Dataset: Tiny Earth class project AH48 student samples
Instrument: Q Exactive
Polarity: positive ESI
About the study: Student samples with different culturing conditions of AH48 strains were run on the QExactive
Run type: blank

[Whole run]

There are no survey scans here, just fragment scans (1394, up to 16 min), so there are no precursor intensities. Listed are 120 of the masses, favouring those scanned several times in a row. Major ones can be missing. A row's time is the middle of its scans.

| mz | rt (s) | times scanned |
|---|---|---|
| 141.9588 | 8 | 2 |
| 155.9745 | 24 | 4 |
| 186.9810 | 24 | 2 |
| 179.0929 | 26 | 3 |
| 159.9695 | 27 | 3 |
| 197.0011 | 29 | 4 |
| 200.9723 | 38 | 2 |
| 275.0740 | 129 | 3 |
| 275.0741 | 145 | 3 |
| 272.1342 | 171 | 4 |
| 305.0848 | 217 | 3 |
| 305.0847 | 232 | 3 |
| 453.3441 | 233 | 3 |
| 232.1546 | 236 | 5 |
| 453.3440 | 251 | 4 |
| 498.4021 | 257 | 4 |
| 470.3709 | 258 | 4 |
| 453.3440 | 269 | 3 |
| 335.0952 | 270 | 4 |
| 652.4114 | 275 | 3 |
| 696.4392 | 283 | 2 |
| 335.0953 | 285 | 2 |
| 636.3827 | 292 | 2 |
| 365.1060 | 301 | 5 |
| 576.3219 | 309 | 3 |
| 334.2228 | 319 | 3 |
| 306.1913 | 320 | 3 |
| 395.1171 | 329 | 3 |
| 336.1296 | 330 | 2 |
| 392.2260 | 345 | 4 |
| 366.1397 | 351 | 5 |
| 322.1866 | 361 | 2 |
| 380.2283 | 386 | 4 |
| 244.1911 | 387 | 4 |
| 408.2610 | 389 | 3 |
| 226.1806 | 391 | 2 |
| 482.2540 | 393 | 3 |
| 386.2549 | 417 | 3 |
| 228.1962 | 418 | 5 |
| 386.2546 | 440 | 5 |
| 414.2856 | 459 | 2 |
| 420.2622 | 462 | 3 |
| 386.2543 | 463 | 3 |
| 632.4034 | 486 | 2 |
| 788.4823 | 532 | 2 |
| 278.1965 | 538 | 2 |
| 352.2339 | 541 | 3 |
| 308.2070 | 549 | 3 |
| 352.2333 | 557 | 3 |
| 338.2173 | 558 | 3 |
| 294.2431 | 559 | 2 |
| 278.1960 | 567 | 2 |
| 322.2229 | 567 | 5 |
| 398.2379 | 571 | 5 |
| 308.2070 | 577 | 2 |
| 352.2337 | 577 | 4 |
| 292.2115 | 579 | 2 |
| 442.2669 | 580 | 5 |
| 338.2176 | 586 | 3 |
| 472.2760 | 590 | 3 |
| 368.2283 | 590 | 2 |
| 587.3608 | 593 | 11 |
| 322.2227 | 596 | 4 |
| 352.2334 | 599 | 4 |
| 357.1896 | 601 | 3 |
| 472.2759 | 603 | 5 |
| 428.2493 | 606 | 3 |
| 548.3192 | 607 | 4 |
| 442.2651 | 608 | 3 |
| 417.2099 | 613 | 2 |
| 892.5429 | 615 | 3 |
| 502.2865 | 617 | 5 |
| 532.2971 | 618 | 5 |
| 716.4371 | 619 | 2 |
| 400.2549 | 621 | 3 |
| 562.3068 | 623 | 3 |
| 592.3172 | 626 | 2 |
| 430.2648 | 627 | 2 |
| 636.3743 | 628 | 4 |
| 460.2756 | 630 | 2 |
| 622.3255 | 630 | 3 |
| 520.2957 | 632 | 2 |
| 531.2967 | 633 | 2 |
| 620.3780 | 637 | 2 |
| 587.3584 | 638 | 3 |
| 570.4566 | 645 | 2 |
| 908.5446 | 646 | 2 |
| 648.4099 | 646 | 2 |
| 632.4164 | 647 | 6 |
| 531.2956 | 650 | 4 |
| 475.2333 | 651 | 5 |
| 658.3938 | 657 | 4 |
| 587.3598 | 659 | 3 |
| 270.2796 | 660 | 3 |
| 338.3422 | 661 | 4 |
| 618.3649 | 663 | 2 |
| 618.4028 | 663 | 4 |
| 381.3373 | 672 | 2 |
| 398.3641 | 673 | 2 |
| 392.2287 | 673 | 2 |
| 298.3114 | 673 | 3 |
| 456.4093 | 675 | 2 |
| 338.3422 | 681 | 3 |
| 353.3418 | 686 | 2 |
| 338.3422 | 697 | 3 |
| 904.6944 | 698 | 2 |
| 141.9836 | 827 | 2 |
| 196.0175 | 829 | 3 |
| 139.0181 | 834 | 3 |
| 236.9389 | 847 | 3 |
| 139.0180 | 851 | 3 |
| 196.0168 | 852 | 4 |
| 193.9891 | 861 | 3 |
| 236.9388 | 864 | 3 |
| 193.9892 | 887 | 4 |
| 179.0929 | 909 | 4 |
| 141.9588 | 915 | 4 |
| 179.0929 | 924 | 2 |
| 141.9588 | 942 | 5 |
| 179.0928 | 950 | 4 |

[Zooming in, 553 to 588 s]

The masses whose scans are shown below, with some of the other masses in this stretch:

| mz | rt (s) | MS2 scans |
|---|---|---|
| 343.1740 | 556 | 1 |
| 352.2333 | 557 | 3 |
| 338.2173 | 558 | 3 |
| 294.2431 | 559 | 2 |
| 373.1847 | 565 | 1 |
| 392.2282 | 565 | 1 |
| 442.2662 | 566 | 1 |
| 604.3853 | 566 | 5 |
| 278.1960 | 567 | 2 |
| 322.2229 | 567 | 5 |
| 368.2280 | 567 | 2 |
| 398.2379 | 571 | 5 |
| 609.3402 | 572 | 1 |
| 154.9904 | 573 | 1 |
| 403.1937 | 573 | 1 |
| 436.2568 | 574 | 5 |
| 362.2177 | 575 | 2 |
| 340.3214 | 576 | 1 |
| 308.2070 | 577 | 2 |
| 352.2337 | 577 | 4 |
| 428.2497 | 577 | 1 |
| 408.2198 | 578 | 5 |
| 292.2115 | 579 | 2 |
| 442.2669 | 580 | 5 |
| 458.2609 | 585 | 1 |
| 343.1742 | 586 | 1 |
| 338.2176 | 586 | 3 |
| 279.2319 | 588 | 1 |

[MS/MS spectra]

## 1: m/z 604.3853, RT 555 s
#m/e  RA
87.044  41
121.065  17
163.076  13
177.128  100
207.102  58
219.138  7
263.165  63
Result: Fragments: 263.165 C16H23O3+, 177.128 C12H17O+. [M+NH4]+ of C34H50O8; best candidate, uncertain: Cc1cc(CCC(=O)OCCOCCOCCOC(=O)CCc2cc(C)c(O)c(C(C)(C)C)c2)cc(C(C)(C)C)c1O. Class: Benzene and substituted derivatives.
Candidates for C34H50O8 [M+NH4]+, with the chance of each: Cc1cc(CCC(=O)OCCOCCOCCOC(=O)CCc2cc(C)c(O)c(C(C)(C)C)c2)cc(C(C)(C)C)c1O 0.58; something else 0.42

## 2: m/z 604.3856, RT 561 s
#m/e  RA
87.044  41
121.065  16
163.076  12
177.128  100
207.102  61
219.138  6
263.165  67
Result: Fragment formulas: 263.165 C16H23O3+, 177.128 C12H17O+. [M+NH4]+ of C34H50O8; best candidate, uncertain: Cc1cc(CCC(=O)OCCOCCOCCOC(=O)CCc2cc(C)c(O)c(C(C)(C)C)c2)cc(C(C)(C)C)c1O. Class: Benzene and substituted derivatives.
Candidates for C34H50O8 [M+NH4]+, with the chance of each: Cc1cc(CCC(=O)OCCOCCOCCOC(=O)CCc2cc(C)c(O)c(C(C)(C)C)c2)cc(C(C)(C)C)c1O 0.58; something else 0.42

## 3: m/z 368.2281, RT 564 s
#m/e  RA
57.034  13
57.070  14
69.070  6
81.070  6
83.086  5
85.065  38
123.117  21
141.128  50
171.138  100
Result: Ion C16H34NO8+, likely [M+NH4]+ of C16H30O8; structure open.

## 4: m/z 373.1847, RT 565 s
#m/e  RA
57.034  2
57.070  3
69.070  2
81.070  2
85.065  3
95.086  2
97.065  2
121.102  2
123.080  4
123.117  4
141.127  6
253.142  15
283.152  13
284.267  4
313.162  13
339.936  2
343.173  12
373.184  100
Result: Elutes with scan 3, and the two masses fit one molecule, C16H30O8, as [M+NH4]+ there and [M+Na]+ here. The ion is then C16H30NaO8+.

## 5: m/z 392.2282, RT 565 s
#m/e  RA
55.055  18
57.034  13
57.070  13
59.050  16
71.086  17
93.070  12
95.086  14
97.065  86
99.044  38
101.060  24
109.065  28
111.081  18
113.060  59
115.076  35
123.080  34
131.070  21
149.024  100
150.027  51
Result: Fragments: 149.024 C8H5O3+, 97.065 C6H9O+. Best ion formula, uncertain: C18H34NO8+.

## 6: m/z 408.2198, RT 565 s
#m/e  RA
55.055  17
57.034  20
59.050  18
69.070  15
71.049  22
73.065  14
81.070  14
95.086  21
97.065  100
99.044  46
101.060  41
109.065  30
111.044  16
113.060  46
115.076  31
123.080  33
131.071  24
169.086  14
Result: Fragment formulas: 113.060 C6H9O2+, 99.044 C5H7O2+, 97.065 C6H9O+. Ion C18H34NO9+, likely [M+NH4]+ of C18H30O9; structure open.

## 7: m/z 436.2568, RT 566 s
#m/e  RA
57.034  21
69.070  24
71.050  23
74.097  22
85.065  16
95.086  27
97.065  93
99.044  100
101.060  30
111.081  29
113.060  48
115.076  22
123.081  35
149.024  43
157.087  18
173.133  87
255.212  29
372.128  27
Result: Low-mass fragments fit 95.086 C7H11+, 74.097 C4H12N+, 69.070 C5H9+, 57.034 C3H5O+. Formula candidates: C20H38NO9+, score 0.23.

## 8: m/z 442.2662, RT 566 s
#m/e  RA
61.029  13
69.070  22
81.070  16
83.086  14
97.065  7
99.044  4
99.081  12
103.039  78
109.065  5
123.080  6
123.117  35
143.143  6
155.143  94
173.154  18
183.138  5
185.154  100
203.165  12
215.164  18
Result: Assigned product ions: 185.154 C11H21O2+, 155.143 C10H19O+. Ion C19H40NO10+, likely [M+NH4]+ of C19H36O10; structure open.

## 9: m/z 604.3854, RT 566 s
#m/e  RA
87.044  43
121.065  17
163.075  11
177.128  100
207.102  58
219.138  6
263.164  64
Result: [M+NH4]+ of C34H50O8; best candidate, uncertain: Cc1cc(CCC(=O)OCCOCCOCCOC(=O)CCc2cc(C)c(O)c(C(C)(C)C)c2)cc(C(C)(C)C)c1O. Class: Benzene and substituted derivatives.
Candidates for C34H50O8 [M+NH4]+, with the chance of each: Cc1cc(CCC(=O)OCCOCCOCCOC(=O)CCc2cc(C)c(O)c(C(C)(C)C)c2)cc(C(C)(C)C)c1O 0.58; something else 0.42

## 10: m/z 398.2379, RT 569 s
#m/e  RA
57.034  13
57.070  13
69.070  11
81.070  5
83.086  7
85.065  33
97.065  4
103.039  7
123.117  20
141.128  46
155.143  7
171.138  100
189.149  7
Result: Peaks explained: 171.138 C10H19O2+, 141.128 C9H17O+, 123.117 C9H15+, 85.065 C5H9O+, 57.070 C4H9+, 57.034 C3H5O+. Best ion formula, uncertain: C17H36NO9+.

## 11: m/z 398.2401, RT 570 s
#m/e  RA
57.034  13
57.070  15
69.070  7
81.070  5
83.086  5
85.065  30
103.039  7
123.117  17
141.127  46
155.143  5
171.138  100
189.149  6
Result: Fragments: 171.138 C10H19O2+, 141.127 C9H17O+, 123.117 C9H15+, 85.065 C5H9O+, 57.070 C4H9+, 57.034 C3H5O+. Best ion formula, uncertain: C17H36NO9+.

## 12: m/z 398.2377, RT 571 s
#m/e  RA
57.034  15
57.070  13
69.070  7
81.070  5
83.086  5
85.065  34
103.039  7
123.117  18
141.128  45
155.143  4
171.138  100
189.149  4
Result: Fragment formulas: 171.138 C10H19O2+, 141.128 C9H17O+, 85.065 C5H9O+. Best ion formula, uncertain: C17H36NO9+.

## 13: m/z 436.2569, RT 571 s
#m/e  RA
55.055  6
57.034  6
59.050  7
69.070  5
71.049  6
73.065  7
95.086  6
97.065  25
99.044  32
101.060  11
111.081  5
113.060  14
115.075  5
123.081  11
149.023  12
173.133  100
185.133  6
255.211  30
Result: Best ion formula, uncertain: C20H38NO9+. This spectrum alone may not be enough to confirm it.

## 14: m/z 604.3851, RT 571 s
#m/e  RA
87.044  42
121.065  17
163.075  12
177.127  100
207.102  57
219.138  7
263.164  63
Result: Assigned ions: 263.164 C16H23O3+, 207.102 C12H15O3+, 177.127 C12H17O+, 87.044 C4H7O2+. [M+NH4]+ of C34H50O8; best candidate, uncertain: Cc1cc(CCC(=O)OCCOCCOCCOC(=O)CCc2cc(C)c(O)c(C(C)(C)C)c2)cc(C(C)(C)C)c1O.
Candidates for C34H50O8 [M+NH4]+, with the chance of each: Cc1cc(CCC(=O)OCCOCCOCCOC(=O)CCc2cc(C)c(O)c(C(C)(C)C)c2)cc(C(C)(C)C)c1O 0.58; something else 0.42

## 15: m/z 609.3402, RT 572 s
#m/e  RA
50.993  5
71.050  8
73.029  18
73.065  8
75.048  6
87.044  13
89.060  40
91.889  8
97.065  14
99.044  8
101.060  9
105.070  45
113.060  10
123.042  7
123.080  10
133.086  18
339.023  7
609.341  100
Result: [M+Na]+ of C34H50O8, probably Cc1cc(CCC(=O)OCCOCCOCCOC(=O)CCc2cc(C)c(O)c(C(C)(C)C)c2)cc(C(C)(C)C)c1O. Class: Benzene and substituted derivatives. Another ion of the same compound would help confirm this.

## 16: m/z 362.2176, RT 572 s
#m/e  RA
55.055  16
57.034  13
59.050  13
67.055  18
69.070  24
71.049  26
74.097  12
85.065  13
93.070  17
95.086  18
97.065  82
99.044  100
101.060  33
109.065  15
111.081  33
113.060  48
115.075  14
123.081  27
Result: Assigned ions: 113.060 C6H9O2+, 101.060 C5H9O2+, 99.044 C5H7O2+, 97.065 C6H9O+. Best ion formula, uncertain: C17H32NO7+.

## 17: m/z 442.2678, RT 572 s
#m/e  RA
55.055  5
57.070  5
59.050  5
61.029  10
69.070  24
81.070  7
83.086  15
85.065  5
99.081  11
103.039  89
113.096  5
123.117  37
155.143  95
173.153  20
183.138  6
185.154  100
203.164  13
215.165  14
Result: Assigned product ions: 185.154 C11H21O2+, 155.143 C10H19O+, 123.117 C9H15+, 103.039 C4H7O3+. Ion C19H40NO10+, likely [M+NH4]+ of C19H36O10; structure open.

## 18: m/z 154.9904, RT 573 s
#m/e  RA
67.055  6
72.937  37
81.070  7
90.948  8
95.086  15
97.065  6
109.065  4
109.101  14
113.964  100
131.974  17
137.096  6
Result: Reads as iron adduct ion (FeC4H7N2O+).

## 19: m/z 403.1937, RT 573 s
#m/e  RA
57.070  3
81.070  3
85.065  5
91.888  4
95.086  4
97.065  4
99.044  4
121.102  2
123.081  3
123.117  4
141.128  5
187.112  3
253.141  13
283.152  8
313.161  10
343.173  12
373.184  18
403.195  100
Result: Neutral losses: CH2O to 373.184, C2H4O2 to 343.173. Low-mass fragments fit 123.117 C9H15+, 121.102 C9H13+, 95.086 C7H11+, 57.070 C4H9+.

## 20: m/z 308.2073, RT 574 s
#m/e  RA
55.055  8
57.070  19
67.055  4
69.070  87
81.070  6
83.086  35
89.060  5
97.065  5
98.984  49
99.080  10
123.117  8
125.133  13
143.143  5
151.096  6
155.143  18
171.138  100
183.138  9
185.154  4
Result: Fragment formulas: 171.138 C10H19O2+, 83.086 C6H11+, 69.070 C5H9+. Best ion formula, uncertain: C14H30NO6+.

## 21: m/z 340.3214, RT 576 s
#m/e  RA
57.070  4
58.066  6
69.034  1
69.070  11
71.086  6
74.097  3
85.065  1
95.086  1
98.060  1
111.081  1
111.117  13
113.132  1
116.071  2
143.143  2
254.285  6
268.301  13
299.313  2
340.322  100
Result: Assigned ions: 268.301 C18H38N+, 111.117 C8H15+, 69.070 C5H9+. Ion C21H42NO2+, likely [M+H]+ of C21H41NO2; structure open.

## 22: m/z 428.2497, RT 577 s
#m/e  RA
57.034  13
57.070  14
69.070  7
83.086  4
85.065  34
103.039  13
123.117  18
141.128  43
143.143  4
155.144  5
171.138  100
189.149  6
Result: Low-mass fragments fit 123.117 C9H15+, 103.039 C4H7O3+, 69.070 C5H9+, 57.070 C4H9+, 57.034 C3H5O+. Formula candidates: C18H38NO10+, score 0.36.

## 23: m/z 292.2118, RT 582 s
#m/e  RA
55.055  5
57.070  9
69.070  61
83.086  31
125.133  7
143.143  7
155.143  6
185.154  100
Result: Fragment formulas: 185.154 C11H21O2+, 83.086 C6H11+, 69.070 C5H9+, 57.070 C4H9+. Ion C14H30NO5+, likely [M+NH4]+ of C14H26O5; structure open. Class: Carboxylic acids and derivatives.

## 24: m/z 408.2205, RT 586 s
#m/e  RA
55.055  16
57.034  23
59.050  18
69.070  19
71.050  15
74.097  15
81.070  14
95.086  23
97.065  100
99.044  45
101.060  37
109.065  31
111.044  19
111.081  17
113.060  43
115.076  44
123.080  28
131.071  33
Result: Ion C18H34NO9+, likely [M+NH4]+ of C18H30O9; structure open. This scan alone may not settle the call.

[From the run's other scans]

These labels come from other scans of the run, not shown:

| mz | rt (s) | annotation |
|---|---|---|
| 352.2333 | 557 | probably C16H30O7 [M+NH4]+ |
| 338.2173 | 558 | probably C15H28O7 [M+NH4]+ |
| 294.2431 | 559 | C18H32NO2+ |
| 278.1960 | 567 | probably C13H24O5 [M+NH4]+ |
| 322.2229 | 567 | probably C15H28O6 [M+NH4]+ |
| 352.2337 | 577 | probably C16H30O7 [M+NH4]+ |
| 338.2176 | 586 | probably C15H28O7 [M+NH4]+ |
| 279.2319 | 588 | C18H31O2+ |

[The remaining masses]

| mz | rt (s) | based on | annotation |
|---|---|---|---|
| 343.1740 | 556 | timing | probably [M+Na]+ of the molecule that gives 338.2173 (C15H28O7) |
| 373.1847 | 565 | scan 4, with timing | probably [M+Na]+ of the molecule that gives 368.2280 (C16H30O8) |
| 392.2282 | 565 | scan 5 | tentatively C18H34NO8+ |
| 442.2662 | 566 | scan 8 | probably C19H36O10 [M+NH4]+ |
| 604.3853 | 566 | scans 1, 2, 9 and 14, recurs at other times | tentatively Cc1cc(CCC(=O)OCCOCCOCCOC(=O)CCc2cc(C)c(O)c(C(C)(C)C)c2)cc(C(C)(C)C)c1O, C34H50O8 [M+NH4]+, usually a lab contaminant (perhaps background, or a peak's tail) |
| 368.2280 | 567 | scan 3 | probably C16H30O8 [M+NH4]+ |
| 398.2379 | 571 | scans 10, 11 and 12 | tentatively C17H36NO9+ |
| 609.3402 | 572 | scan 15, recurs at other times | likely Cc1cc(CCC(=O)OCCOCCOCCOC(=O)CCc2cc(C)c(O)c(C(C)(C)C)c2)cc(C(C)(C)C)c1O, C34H50O8 [M+Na]+, usually a lab contaminant (perhaps background, or a peak's tail) |
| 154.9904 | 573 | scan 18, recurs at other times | probably an iron adduct ion (perhaps background, or a peak's tail) |
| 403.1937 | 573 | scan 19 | no label |
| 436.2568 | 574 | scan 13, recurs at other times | tentatively C20H38NO9+ (perhaps background, or a peak's tail) |
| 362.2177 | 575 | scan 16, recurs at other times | tentatively C17H32NO7+ (perhaps background, or a peak's tail) |
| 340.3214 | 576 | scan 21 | probably C21H41NO2 [M+H]+ |
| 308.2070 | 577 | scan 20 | tentatively C14H30NO6+ |
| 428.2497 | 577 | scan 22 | no label |
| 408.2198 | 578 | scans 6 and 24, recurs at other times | probably C18H30O9 [M+NH4]+ (perhaps background, or a peak's tail) |
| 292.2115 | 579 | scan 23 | probably C14H26O5 [M+NH4]+ |
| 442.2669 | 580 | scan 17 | probably C19H36O10 [M+NH4]+ |
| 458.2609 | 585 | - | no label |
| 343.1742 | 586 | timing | probably [M+Na]+ of the molecule that gives 338.2176 (C15H28O7) |

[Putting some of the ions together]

- At 558 s, 2 masses probably come from one molecule, C15H28O7: 338.2173 [M+NH4]+ and 343.1740 [M+Na]+.
- At 567 s, 2 masses probably come from one molecule, C16H30O8: 368.2280 [M+NH4]+ and 373.1847 [M+Na]+.
- At 586 s, 2 masses probably come from one molecule, C15H28O7: 338.2176 [M+NH4]+ and 343.1742 [M+Na]+.